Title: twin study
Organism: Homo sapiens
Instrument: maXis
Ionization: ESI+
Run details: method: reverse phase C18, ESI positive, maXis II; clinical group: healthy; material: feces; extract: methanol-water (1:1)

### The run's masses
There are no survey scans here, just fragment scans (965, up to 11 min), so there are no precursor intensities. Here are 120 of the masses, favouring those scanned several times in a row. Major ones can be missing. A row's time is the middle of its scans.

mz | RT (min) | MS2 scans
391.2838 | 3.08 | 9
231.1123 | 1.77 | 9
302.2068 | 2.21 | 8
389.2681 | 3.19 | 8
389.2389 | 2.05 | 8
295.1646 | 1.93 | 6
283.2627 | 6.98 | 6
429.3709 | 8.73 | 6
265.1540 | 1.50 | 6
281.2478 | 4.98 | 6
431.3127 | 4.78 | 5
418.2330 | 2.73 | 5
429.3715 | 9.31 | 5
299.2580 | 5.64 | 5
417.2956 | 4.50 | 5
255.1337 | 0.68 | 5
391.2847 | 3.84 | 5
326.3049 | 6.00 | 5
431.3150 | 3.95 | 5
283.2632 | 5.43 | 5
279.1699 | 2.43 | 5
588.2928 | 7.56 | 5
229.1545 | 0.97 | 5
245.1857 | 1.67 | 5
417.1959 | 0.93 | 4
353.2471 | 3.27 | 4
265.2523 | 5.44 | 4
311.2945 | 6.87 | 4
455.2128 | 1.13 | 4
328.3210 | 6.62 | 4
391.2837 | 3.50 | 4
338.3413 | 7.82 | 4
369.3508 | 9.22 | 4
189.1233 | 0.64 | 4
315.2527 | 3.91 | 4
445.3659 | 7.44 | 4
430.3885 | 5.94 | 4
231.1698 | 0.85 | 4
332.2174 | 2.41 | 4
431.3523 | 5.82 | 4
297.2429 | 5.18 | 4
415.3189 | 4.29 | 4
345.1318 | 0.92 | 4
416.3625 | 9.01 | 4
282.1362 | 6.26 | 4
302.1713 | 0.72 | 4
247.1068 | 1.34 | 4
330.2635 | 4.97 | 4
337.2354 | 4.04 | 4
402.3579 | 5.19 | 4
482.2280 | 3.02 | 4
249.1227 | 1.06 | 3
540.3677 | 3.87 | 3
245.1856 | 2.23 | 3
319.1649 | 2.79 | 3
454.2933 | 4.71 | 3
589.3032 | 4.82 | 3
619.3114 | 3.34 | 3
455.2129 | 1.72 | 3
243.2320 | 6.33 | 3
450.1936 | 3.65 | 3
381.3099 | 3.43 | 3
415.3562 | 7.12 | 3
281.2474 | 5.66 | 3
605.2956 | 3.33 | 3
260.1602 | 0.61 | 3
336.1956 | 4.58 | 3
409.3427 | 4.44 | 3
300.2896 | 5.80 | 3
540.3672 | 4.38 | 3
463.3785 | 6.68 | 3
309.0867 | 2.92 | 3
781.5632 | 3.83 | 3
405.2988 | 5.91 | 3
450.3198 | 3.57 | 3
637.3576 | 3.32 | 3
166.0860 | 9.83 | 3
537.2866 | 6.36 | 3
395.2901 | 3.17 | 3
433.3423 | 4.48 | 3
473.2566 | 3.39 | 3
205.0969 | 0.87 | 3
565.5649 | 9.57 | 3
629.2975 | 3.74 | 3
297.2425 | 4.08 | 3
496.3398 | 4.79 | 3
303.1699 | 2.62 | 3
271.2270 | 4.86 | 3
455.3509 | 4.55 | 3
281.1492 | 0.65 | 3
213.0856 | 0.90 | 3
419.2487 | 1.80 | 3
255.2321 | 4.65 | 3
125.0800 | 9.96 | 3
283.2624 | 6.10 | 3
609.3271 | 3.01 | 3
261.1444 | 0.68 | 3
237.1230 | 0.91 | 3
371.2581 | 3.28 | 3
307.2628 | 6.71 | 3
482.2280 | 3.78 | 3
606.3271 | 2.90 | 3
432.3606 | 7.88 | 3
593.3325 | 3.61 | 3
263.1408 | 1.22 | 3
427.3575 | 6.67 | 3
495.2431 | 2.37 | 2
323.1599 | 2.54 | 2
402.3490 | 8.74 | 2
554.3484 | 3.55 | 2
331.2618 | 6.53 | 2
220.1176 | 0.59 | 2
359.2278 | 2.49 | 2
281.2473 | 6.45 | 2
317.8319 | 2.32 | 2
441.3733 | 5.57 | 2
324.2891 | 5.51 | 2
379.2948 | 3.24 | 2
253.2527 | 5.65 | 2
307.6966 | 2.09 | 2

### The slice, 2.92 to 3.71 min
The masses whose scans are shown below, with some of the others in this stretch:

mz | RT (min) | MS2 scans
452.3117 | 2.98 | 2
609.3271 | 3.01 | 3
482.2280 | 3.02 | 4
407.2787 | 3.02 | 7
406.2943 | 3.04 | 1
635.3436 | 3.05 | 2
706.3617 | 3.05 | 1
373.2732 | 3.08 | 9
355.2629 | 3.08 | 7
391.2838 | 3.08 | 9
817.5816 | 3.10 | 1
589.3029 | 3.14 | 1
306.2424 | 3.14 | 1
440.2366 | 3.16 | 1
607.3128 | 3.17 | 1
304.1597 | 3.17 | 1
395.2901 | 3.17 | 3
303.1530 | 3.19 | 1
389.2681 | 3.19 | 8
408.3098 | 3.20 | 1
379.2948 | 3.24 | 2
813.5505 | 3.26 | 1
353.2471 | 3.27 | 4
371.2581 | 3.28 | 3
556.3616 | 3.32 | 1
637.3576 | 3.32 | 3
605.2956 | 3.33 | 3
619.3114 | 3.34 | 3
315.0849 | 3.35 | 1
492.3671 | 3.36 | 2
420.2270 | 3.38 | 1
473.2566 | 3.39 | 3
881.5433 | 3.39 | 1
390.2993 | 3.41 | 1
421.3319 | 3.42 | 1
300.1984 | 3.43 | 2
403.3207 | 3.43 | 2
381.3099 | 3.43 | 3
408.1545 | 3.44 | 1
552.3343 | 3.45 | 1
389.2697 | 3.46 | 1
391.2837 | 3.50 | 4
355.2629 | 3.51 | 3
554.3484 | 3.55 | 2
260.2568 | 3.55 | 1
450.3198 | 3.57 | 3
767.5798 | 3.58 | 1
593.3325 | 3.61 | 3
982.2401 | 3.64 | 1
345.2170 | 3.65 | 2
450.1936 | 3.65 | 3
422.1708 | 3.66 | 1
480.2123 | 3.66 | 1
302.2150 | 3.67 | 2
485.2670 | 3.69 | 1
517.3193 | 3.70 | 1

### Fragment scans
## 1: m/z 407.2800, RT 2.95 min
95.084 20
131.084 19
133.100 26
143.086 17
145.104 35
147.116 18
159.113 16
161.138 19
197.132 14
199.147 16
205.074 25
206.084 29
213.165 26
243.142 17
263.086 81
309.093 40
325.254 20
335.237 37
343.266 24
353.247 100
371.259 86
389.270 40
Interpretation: Ion C24H39O5+, likely [M+H]+ of C24H38O5; structure open.

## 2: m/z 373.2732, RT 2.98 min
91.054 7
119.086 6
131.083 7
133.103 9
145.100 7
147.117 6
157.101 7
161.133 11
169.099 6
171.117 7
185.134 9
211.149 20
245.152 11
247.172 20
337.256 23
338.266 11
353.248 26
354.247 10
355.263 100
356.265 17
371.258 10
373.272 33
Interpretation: Composition C24H37O3+; not identified further.

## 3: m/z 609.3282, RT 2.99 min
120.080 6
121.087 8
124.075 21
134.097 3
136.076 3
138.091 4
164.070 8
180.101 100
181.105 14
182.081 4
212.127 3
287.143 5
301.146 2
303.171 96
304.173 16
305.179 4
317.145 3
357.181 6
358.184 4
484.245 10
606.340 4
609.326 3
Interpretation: Ion C33H45N4O7+, likely [M+H]+ of C33H44N4O7; structure open. Class: Tetrapyrroles and derivatives.
Fragment ions: 609.326 C33H45N4O7+ (precursor); 357.181 C20H25N2O4+; 303.171 C17H23N2O3+; 287.143 C21H19O+; 182.081 C9H12NO3+; 180.101 C10H14NO2+; 164.070 C9H10NO2+; 138.091 C8H12NO+; 124.075 C7H10NO+; 120.080 C8H10N+

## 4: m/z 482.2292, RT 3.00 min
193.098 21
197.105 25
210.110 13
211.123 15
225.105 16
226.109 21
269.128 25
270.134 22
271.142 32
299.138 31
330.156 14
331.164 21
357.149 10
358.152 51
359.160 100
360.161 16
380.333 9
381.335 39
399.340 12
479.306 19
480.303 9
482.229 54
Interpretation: Ion formula probably C26H32N3O6+. A better scan would help confirm this.
Fragment ions: 482.229 C26H32N3O6+ (precursor); 359.160 C19H23N2O5+; 358.152 C19H22N2O5+•; 357.149 C24H21O3+; 331.164 C18H23N2O4+; 330.156 C18H22N2O4+•; 299.138 C17H19N2O3+; 271.142 C13H21NO5+•; 270.134 C13H20NO5+; 269.128 C16H17N2O2+; 226.109 C14H14N2O+•; 211.123 C14H15N2+; 197.105 C10H15NO3+•

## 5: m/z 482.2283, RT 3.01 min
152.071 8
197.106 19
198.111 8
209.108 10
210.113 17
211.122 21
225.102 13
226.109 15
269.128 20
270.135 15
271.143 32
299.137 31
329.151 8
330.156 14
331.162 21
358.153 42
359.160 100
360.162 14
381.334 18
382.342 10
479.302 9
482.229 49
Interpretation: Ion C26H32N3O6+, likely [M+H]+ of C26H31N3O6; structure open. A better scan would help confirm this.
Fragment ions: 482.229 C26H32N3O6+ (precursor); 359.160 C19H23N2O5+; 358.153 C19H22N2O5+•; 330.156 C18H22N2O4+•; 299.137 C17H19N2O3+; 271.143 C16H19N2O2+; 270.135 C16H18N2O2+•; 269.128 C16H17N2O2+; 226.109 C14H14N2O+•; 225.102 C14H13N2O+; 211.122 C14H15N2+; 209.108 C14H13N2+; 197.106 C13H13N2+; 152.071 C8H10NO2+

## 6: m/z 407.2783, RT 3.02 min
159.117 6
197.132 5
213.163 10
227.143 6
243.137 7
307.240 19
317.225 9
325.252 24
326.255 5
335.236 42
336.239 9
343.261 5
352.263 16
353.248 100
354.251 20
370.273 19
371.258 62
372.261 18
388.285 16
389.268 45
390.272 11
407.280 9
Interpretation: C24H38O5, [M+H]+: 3-alpha-7-beta-12-keto or an isomer (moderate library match). CC(CCC(=O)O)C1CCC2C3C(O)CC4CC(O)CCC4(C)C3CC(=O)C12C. Compound class: Lipids and lipid-like molecules / Steroids and steroid derivatives.
Fragment ions: 407.280 C24H39O5+ (precursor); 389.268 C24H37O4+ loss of H2O; 371.258 C24H35O3+ loss of 2 H2O; 353.248 C24H33O2+ loss of 3 H2O; 343.261 C23H35O2+ loss of CH2O2 + H2O; 335.236 C24H31O+; 325.252 C23H33O+; 317.225 C24H29+; 307.240 C23H31+; 213.163 C16H21+; 197.132 C15H17+; 159.117 C12H15+

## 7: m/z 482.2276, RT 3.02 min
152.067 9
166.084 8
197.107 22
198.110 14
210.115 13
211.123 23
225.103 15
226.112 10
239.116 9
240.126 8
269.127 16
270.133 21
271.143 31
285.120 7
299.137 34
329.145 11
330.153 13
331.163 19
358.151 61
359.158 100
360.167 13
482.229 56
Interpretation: Ion C26H32N3O6+, likely [M+H]+ of C26H31N3O6; structure open. A better scan would help confirm this.
Fragment ions: 482.229 C26H32N3O6+ (precursor); 360.167 C19H24N2O5+•; 359.158 C19H23N2O5+; 358.151 C19H22N2O5+•; 331.163 C18H23N2O4+; 299.137 C17H19N2O3+; 271.143 C16H19N2O2+; 270.133 C13H20NO5+; 269.127 C16H17N2O2+; 211.123 C14H15N2+; 210.115 C14H14N2+•; 197.107 C13H13N2+; 152.067 C3H10N3O4+

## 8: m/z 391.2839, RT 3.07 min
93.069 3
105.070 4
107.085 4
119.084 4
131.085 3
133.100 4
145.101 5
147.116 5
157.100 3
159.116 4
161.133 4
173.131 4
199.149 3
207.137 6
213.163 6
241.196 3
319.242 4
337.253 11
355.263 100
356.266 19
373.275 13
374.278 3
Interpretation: Neutral formula C24H40O5 ([M+H-H2O]+); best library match cholic acid, SMILES CC(CCC(=O)O)C1CCC2C3C(O)CC4CC(O)CCC4(C)C3CC(O)C12C. Alternative with the same formula: CC(CCC(=O)O)C1CCC2(O)C3C(O)CC4CC(O)CCC4(C)C3CCC12C. Compound class: Lipids and lipid-like molecules > Steroids and steroid derivatives.
Fragment ions: 373.275 C24H37O3+ loss of H2O; 355.263 C24H35O2+ loss of 2 H2O; 337.253 C24H33O+ loss of 3 H2O; 319.242 C24H31+; 241.196 C18H25+; 213.163 C16H21+; 207.137 C13H19O2+; 173.131 C13H17+; 159.116 C12H15+; 157.100 C12H13+; 147.116 C11H15+; 145.101 C11H13+; 133.100 C10H13+; 131.085 C10H11+; 119.084 C9H11+; 107.085 C8H11+; 105.070 C8H9+

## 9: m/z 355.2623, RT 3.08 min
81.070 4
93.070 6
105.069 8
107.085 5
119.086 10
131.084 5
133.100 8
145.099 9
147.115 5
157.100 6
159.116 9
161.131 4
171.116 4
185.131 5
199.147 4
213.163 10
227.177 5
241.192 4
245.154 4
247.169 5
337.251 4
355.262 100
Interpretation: Composition C24H35O2+; not identified further. Possibly formed in the source.
Fragment ions: 355.262 C24H35O2+ (precursor); 337.251 C24H33O+ loss of H2O; 247.169 C16H23O2+; 245.154 C16H21O2+; 213.163 C16H21+; 199.147 C15H19+; 171.116 C13H15+; 159.116 C12H15+; 157.100 C12H13+; 133.100 C10H13+; 119.086 C9H11+; 107.085 C8H11+; 105.069 C8H9+; 93.070 C7H9+; 81.070 C6H9+

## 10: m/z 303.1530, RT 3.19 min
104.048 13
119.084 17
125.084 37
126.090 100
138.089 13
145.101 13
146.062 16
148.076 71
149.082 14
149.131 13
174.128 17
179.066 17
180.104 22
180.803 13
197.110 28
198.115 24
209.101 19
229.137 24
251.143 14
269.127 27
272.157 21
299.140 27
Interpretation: By mass alone: 145.101 C11H13+. No formula scored well. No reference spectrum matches.

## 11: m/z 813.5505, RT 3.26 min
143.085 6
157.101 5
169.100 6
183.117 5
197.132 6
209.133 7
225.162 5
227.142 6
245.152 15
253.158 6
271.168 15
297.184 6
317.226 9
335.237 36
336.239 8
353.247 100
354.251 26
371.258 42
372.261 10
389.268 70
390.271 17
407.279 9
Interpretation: Composition C48H77O10+; not identified further. Class: Steroids and steroid derivatives.
Fragment ions: 407.279 C24H39O5+; 389.268 C24H37O4+; 371.258 C24H35O3+; 353.247 C24H33O2+; 335.237 C24H31O+; 317.226 C24H29+; 297.184 C20H25O2+; 271.168 C18H23O2+; 253.158 C18H21O+; 245.152 C16H21O2+; 227.142 C16H19O+; 225.162 C17H21+; 209.133 C16H17+; 197.132 C15H17+; 183.117 C14H15+; 157.101 C12H13+; 143.085 C11H11+

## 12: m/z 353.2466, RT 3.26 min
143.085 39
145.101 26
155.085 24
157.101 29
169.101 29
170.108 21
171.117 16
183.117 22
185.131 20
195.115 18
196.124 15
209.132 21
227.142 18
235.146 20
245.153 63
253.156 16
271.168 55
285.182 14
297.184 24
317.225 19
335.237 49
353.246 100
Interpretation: Composition C24H33O2+; not identified further. Class: Steroids and steroid derivatives. Possibly formed in the source.
Fragment ions: 353.246 C24H33O2+ (precursor); 335.237 C24H31O+ loss of H2O; 317.225 C24H29+ loss of 2 H2O; 297.184 C20H25O2+ loss of C4H8; 271.168 C18H23O2+ loss of C6H10; 245.153 C16H21O2+; 227.142 C16H19O+; 209.132 C16H17+; 196.124 C15H16+•; 185.131 C14H17+; 183.117 C14H15+; 171.117 C13H15+; 170.108 C13H14+•; 169.101 C13H13+; 157.101 C12H13+; 155.085 C12H11+; 145.101 C11H13+; 143.085 C11H11+

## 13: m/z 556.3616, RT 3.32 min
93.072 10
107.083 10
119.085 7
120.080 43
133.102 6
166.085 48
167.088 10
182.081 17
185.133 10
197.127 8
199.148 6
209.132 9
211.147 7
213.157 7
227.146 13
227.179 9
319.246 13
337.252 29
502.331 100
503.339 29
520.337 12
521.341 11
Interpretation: Level 3: C33H49NO6 | [M+H]+ | Phe-CA or isomer | CC(CCC(=O)NC(Cc1ccccc1)C(=O)O)C1CCC2C3C(O)CC4CC(O)CCC4(C)C3CC(O)C12C The spectrum does not separate it from Phe-gMCA (CC(CCC(=O)NC(Cc1ccccc1)C(=O)O)C1CCC2C3C(O)C(O)C4CC(O)CCC4(C)C3CCC12C).
Fragment ions: 502.331 C33H44NO3+ loss of 3 H2O; 337.252 C24H33O+; 319.246 C17H35O5+; 227.179 C17H23+; 211.147 C16H19+; 209.132 C16H17+; 199.148 C15H19+; 185.133 C14H17+; 166.085 C9H12NO2+; 133.102 C10H13+; 120.080 C8H10N+; 119.085 C9H11+

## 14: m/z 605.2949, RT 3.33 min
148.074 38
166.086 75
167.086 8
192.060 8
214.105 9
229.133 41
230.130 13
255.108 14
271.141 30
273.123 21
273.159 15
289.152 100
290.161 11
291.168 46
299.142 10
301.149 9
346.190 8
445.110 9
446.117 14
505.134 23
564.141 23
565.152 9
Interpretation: Composition C33H41N4O7+; not identified further. Class: Tetrapyrroles and derivatives.
Fragment ions: 346.190 C22H24N3O+; 301.149 C12H21N4O5+; 299.142 C22H19O+; 290.161 C16H22N2O3+•; 273.159 C16H21N2O2+; 273.123 C15H17N2O3+; 271.141 C13H21NO5+•; 255.108 C10H15N4O4+; 230.130 C15H18O2+•; 229.133 C14H17N2O+; 192.060 C5H10N3O5+; 167.086 C13H11+; 166.086 C9H12NO2+; 148.074 C7H8N4+•

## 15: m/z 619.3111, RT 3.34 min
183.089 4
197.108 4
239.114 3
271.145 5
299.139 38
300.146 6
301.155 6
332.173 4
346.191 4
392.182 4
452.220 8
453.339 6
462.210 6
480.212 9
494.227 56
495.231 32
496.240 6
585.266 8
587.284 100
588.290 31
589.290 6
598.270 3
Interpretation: Ion C34H43N4O7+, likely [M+H]+ of C34H42N4O7; structure open. Class: Tetrapyrroles and derivatives.
Candidates for C34H42N4O7 [M+H]+, with the chance of each: CCC1=C(C)C(C=c2[nH]c(=Cc3[nH]c(C=C4NC(=O)C(C)C4C(C)OC)c(C)c3CCC(=O)O)c(CCC(=O)O)c2C)=NC1=O (40%); something else (60%)
Fragment ions: 587.284 C33H39N4O6+ loss of CH4O; 494.227 C27H32N3O6+; 480.212 C26H30N3O6+; 452.220 C30H30NO3+; 392.182 C19H26N3O6+; 301.155 C17H21N2O3+; 299.139 C17H19N2O3+; 271.145 C16H19N2O2+

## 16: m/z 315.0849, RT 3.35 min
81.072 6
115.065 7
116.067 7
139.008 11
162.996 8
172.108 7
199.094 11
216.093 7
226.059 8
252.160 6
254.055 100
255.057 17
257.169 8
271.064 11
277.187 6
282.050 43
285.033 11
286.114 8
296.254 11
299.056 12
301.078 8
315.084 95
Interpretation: Ion formula probably C17H15O6+.

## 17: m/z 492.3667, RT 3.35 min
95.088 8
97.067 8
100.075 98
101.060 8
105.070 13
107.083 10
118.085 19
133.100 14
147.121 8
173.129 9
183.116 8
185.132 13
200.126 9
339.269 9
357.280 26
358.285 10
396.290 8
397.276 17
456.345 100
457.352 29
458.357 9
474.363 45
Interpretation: Ion C29H50NO5+, likely [M+H]+ of C29H49NO5; structure open. Class: Steroids and steroid derivatives.
Candidates for C29H49NO5 [M+H]+, with the chance of each: CCC(NC(=O)CCC(C)C1CCC2C3C(O)CC4CC(O)CCC4(C)C3CCC12C)C(=O)OC (6%); CC(CCC(=O)NCCCC(=O)CO)C1CCC2C3C(O)CC4CC(O)CCC4(C)C3CCC12C (4%); CC(CCC(=O)NCCCCC(=O)O)C1CCC2C3CC(O)C4CC(O)CCC4(C)C3CCC12C (in silico) (4%); CC(CCNC(=O)CCC(C)C1CCC2C3C(O)CC4CC(O)CCC4(C)C3CCC12C)C(=O)O (in silico) (3%); CC(CCC(=O)NCCCCC(=O)O)C1CCC2C3CCC4CC(O)CCC4(C)C3CC(O)C12C (in silico) (3%); something else (80%)
Fragment ions: 457.352 C29H47NO3+•; 456.345 C29H46NO3+ loss of 2 H2O; 396.290 C26H38NO2+; 185.132 C14H17+; 183.116 C14H15+; 105.070 C8H9+; 101.060 C5H9O2+; 100.075 C5H10NO+

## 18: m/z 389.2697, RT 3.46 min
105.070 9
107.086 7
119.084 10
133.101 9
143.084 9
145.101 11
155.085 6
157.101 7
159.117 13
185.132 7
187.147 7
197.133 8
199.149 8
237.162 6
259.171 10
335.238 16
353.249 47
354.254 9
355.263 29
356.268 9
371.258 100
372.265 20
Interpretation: Composition C24H37O4+; not identified further. Class: Steroids and steroid derivatives.
Fragment ions: 372.265 C24H36O3+•; 371.258 C24H35O3+ loss of H2O; 335.238 C24H31O+ loss of 3 H2O; 187.147 C14H19+; 185.132 C14H17+; 159.117 C12H15+; 157.101 C12H13+; 155.085 C12H11+; 145.101 C11H13+; 143.084 C11H11+; 133.101 C10H13+; 119.084 C9H11+; 107.086 C8H11+; 105.070 C8H9+

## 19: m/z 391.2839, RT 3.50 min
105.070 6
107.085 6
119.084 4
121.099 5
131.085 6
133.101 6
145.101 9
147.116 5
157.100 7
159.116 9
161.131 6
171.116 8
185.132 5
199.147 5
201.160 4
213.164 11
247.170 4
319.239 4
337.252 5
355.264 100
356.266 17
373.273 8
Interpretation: Composition C24H39O4+; not identified further. Class: Steroids and steroid derivatives.
Fragment ions: 373.273 C24H37O3+ loss of H2O; 355.264 C24H35O2+ loss of 2 H2O; 337.252 C24H33O+ loss of 3 H2O; 213.164 C16H21+; 199.147 C15H19+; 185.132 C14H17+; 171.116 C13H15+; 159.116 C12H15+; 157.100 C12H13+; 147.116 C11H15+; 145.101 C11H13+; 133.101 C10H13+; 131.085 C10H11+; 107.085 C8H11+; 105.070 C8H9+

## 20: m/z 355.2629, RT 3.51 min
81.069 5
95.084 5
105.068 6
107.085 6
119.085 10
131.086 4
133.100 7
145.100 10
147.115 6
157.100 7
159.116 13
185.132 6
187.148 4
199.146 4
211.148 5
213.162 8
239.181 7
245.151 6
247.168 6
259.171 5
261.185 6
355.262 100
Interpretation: Composition C24H35O2+; not identified further. Class: Steroids and steroid derivatives.
Fragment ions: 355.262 C24H35O2+ (precursor); 261.185 C17H25O2+ loss of C7H10; 247.168 C16H23O2+; 213.162 C16H21+; 211.148 C16H19+; 187.148 C14H19+; 185.132 C14H17+; 159.116 C12H15+; 133.100 C10H13+; 131.086 C10H11+; 119.085 C9H11+; 107.085 C8H11+; 81.069 C6H9+

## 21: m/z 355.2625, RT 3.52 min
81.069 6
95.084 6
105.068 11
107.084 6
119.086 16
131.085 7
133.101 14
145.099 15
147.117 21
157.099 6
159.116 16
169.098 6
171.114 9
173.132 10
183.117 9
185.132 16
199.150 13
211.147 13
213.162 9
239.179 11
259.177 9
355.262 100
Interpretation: Composition C24H35O2+; not identified further.
Candidates, with the chance of each: Apocholic acid, CC(CCC(=O)O)C1CCC2=C3CCC4CC(O)CCC4(C)C3CC(O)C21C as [M+H-2H2O]+ (7%); CC1(C2CCC3C4CC=C5CC(O)CCC5(C)C4CCC32C)CCC(=O)O1 as [M+H-H2O]+ (3%); something else (90%)
Fragment ions: 355.262 C24H35O2+ (precursor); 239.179 C18H23+; 213.162 C16H21+; 211.147 C16H19+; 185.132 C14H17+; 183.117 C14H15+; 173.132 C13H17+; 159.116 C12H15+; 147.117 C11H15+; 133.101 C10H13+; 131.085 C10H11+; 119.086 C9H11+; 95.084 C7H11+; 81.069 C6H9+

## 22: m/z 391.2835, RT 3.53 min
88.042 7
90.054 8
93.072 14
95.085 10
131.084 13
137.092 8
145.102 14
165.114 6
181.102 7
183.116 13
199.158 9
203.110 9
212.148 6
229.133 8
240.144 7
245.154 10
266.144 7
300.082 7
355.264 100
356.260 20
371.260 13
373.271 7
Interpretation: Composition C24H39O4+; not identified further. Class: Steroids and steroid derivatives.
Candidates for C24H38O4 [M+H]+, with the chance of each: 3a,7k-chenodeoxy-cholic-acid, CC(CCC(=O)O)C1CCC2C3C(=O)CC4CC(O)CCC4(C)C3CCC12C (7%); 12-Ketolithocholic acid, CC(CCC(=O)O)C1CCC2C3CCC4CC(O)CCC4(C)C3CC(=O)C12C (4%); something else (89%)
Fragment ions: 355.264 C24H35O2+ loss of 2 H2O; 183.116 C14H15+; 95.085 C7H11+

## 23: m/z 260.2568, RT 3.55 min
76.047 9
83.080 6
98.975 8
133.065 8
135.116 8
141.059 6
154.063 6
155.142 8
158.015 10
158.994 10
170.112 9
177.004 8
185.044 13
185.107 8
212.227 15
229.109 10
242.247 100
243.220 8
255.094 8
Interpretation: Ion formula probably C15H34NO2+. A better scan would help confirm this.
Fragment ions: 242.247 C15H32NO+ loss of H2O; 135.116 C10H15+

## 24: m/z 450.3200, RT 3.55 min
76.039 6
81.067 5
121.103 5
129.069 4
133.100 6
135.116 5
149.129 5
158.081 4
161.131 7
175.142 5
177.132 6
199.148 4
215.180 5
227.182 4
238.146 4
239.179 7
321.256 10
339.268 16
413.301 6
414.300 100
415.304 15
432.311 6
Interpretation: [M+H]+ of C26H43NO5. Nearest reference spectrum Glycoursodeoxycholic acid, CC(CCC(O)=NCC(=O)O)C1CCC2C3C(O)CC4CC(O)CCC4(C)C3CCC12C; the fit is partial, so an isomer is as likely. Could also be glycodeoxycholic acid (CC(CCC(=O)NCC(=O)O)C1CCC2C3CCC4CC(O)CCC4(C)C3CC(O)C12C). Belongs to Lipids and lipid-like molecules / Steroids and steroid derivatives.
Fragment ions: 432.311 C26H42NO4+ loss of H2O; 414.300 C26H40NO3+ loss of 2 H2O; 339.268 C24H35O+; 321.256 C24H33+; 239.179 C18H23+; 199.148 C15H19+; 158.081 C7H12NO3+; 135.116 C10H15+; 133.100 C10H13+; 76.039 C2H6NO2+

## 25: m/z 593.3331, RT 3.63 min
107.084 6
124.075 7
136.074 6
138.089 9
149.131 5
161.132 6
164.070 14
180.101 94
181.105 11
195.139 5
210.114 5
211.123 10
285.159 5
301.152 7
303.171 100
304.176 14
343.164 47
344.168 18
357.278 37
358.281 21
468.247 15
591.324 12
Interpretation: Ion C33H45N4O6+, likely [M+H]+ of C33H44N4O6; structure open. Class: Tetrapyrroles and derivatives.
Candidates for C33H44N4O6 [M+H]+, with the chance of each: Urobilinogen, CCC1=C(C)C(Cc2[nH]c(Cc3[nH]c(CC4NC(=O)C(C)=C4CC)c(C)c3CCC(=O)O)c(CCC(=O)O)c2C)NC1=O (48%); CCC1=C(C)C(Cc2[nH]c(Cc3[nH]c(CC4NC(=O)C(CC)=C4C)c(C)c3CCC(=O)O)c(CCC(=O)O)c2C)NC1=O (8%); something else (44%)
Fragment ions: 468.247 C26H34N3O5+; 357.278 C24H37O2+; 343.164 C19H23N2O4+; 303.171 C17H23N2O3+; 285.159 C17H21N2O2+; 211.123 C14H15N2+; 180.101 C10H14NO2+; 164.070 C9H10NO2+; 161.132 C12H17+; 124.075 C7H10NO+

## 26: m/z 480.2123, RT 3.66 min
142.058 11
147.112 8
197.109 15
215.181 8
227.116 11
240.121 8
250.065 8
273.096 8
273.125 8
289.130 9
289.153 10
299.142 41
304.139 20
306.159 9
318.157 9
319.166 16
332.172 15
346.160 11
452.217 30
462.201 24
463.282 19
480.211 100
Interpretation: Ion formula probably C26H30N3O6+.
Fragment ions: 480.211 C26H30N3O6+ (precursor); 462.201 C26H28N3O5+ loss of H2O; 452.217 C25H30N3O5+ loss of CO; 332.172 C18H24N2O4+•; 319.166 C17H23N2O4+; 318.157 C17H22N2O4+•; 306.159 C19H20N3O+; 299.142 C22H19O+; 289.153 C16H21N2O3+; 289.130 C16H19NO4+•; 273.125 C18H15N3+•; 273.096 C10H15N3O6+•; 147.112 C6H15N2O2+

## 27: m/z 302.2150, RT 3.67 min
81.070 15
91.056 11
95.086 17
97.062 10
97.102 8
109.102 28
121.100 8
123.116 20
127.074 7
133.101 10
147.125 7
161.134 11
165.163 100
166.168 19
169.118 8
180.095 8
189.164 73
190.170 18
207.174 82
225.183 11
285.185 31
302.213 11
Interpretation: Composition C16H32NO2S+; not identified further.
Fragment ions: 302.213 C16H32NO2S+ (precursor); 207.174 C14H23O+; 189.164 C14H21+; 165.163 C12H21+; 133.101 C10H13+; 127.074 C7H11O2+; 123.116 C9H15+; 121.100 C9H13+; 97.102 C7H13+; 95.086 C7H11+; 81.070 C6H9+

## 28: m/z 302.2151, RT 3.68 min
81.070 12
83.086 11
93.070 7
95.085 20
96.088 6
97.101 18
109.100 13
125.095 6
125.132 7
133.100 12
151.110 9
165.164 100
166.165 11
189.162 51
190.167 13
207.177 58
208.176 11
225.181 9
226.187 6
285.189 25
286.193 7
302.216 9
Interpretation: Composition C16H32NO2S+; not identified further.
Fragment ions: 302.216 C16H32NO2S+ (precursor); 285.189 C16H29O2S+ loss of NH3; 165.164 C12H21+; 151.110 C10H15O+; 133.100 C10H13+; 125.132 C9H17+; 125.095 C8H13O+; 109.100 C8H13+; 97.101 C7H13+; 95.085 C7H11+; 93.070 C7H9+; 83.086 C6H11+; 81.070 C6H9+

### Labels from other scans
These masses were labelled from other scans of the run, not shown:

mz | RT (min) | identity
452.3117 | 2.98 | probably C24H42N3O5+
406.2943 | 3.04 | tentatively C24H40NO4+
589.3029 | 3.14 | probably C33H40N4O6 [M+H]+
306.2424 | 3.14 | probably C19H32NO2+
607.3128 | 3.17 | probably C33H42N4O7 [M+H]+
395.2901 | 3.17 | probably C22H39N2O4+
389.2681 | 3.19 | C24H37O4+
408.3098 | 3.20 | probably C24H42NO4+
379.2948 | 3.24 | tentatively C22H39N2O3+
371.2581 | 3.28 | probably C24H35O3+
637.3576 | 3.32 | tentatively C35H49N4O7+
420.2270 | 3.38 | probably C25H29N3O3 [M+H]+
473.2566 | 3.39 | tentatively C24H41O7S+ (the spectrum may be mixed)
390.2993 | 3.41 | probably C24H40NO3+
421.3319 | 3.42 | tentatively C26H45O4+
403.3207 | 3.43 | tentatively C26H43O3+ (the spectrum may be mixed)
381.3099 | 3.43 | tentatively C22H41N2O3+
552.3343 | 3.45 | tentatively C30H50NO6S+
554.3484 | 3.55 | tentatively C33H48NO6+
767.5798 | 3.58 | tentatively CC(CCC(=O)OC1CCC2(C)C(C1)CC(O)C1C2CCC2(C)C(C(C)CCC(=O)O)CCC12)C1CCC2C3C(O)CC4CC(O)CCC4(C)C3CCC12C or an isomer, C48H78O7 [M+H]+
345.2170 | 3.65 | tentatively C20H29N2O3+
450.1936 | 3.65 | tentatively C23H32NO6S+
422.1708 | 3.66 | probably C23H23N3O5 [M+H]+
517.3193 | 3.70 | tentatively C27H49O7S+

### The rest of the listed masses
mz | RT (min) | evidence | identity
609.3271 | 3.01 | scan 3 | probably C33H44N4O7 [M+H]+
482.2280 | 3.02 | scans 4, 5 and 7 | probably C26H31N3O6 [M+H]+
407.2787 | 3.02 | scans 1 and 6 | tentatively 3-alpha-7-beta-12-keto or an isomer, C24H38O5 [M+H]+
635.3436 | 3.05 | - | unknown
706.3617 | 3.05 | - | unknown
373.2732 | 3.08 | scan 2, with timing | probably [M+H-2H2O]+ of the molecule that gives 391.2838 (putatively cholic acid or an isomer)
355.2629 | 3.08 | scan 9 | C24H35O2+
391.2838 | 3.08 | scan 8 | putatively cholic acid or an isomer, C24H40O5 [M+H-H2O]+
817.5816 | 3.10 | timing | probably [2M+H]+ of the molecule that gives 391.2838 (putatively cholic acid or an isomer)
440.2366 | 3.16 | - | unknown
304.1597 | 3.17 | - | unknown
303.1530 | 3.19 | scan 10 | unknown
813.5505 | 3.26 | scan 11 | C48H77O10+
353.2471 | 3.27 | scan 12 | C24H33O2+
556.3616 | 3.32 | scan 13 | tentatively Phe-CA or an isomer, C33H49NO6 [M+H]+
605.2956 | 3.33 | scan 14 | C33H41N4O7+
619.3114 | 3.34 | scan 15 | probably C34H42N4O7 [M+H]+
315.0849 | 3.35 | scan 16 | tentatively C17H15O6+
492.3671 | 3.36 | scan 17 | probably C29H49NO5 [M+H]+
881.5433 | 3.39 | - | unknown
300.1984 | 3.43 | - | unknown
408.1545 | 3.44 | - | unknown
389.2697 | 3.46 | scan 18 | C24H37O4+
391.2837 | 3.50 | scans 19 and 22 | C24H39O4+
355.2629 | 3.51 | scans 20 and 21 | C24H35O2+
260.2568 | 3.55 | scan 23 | tentatively C15H34NO2+
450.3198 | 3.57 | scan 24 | tentatively Glycoursodeoxycholic acid or an isomer, C26H43NO5 [M+H]+
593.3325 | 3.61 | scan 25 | probably C33H44N4O6 [M+H]+
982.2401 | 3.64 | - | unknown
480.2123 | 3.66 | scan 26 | tentatively C26H30N3O6+
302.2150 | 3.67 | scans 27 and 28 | C16H32NO2S+
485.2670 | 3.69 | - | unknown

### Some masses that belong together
- At 3.08 min, 3 masses probably come from one molecule, putatively cholic acid or an isomer (C24H40O5): 391.2838 [M+H-H2O]+, 373.2732 [M+H-2H2O]+ and 817.5816 [2M+H]+.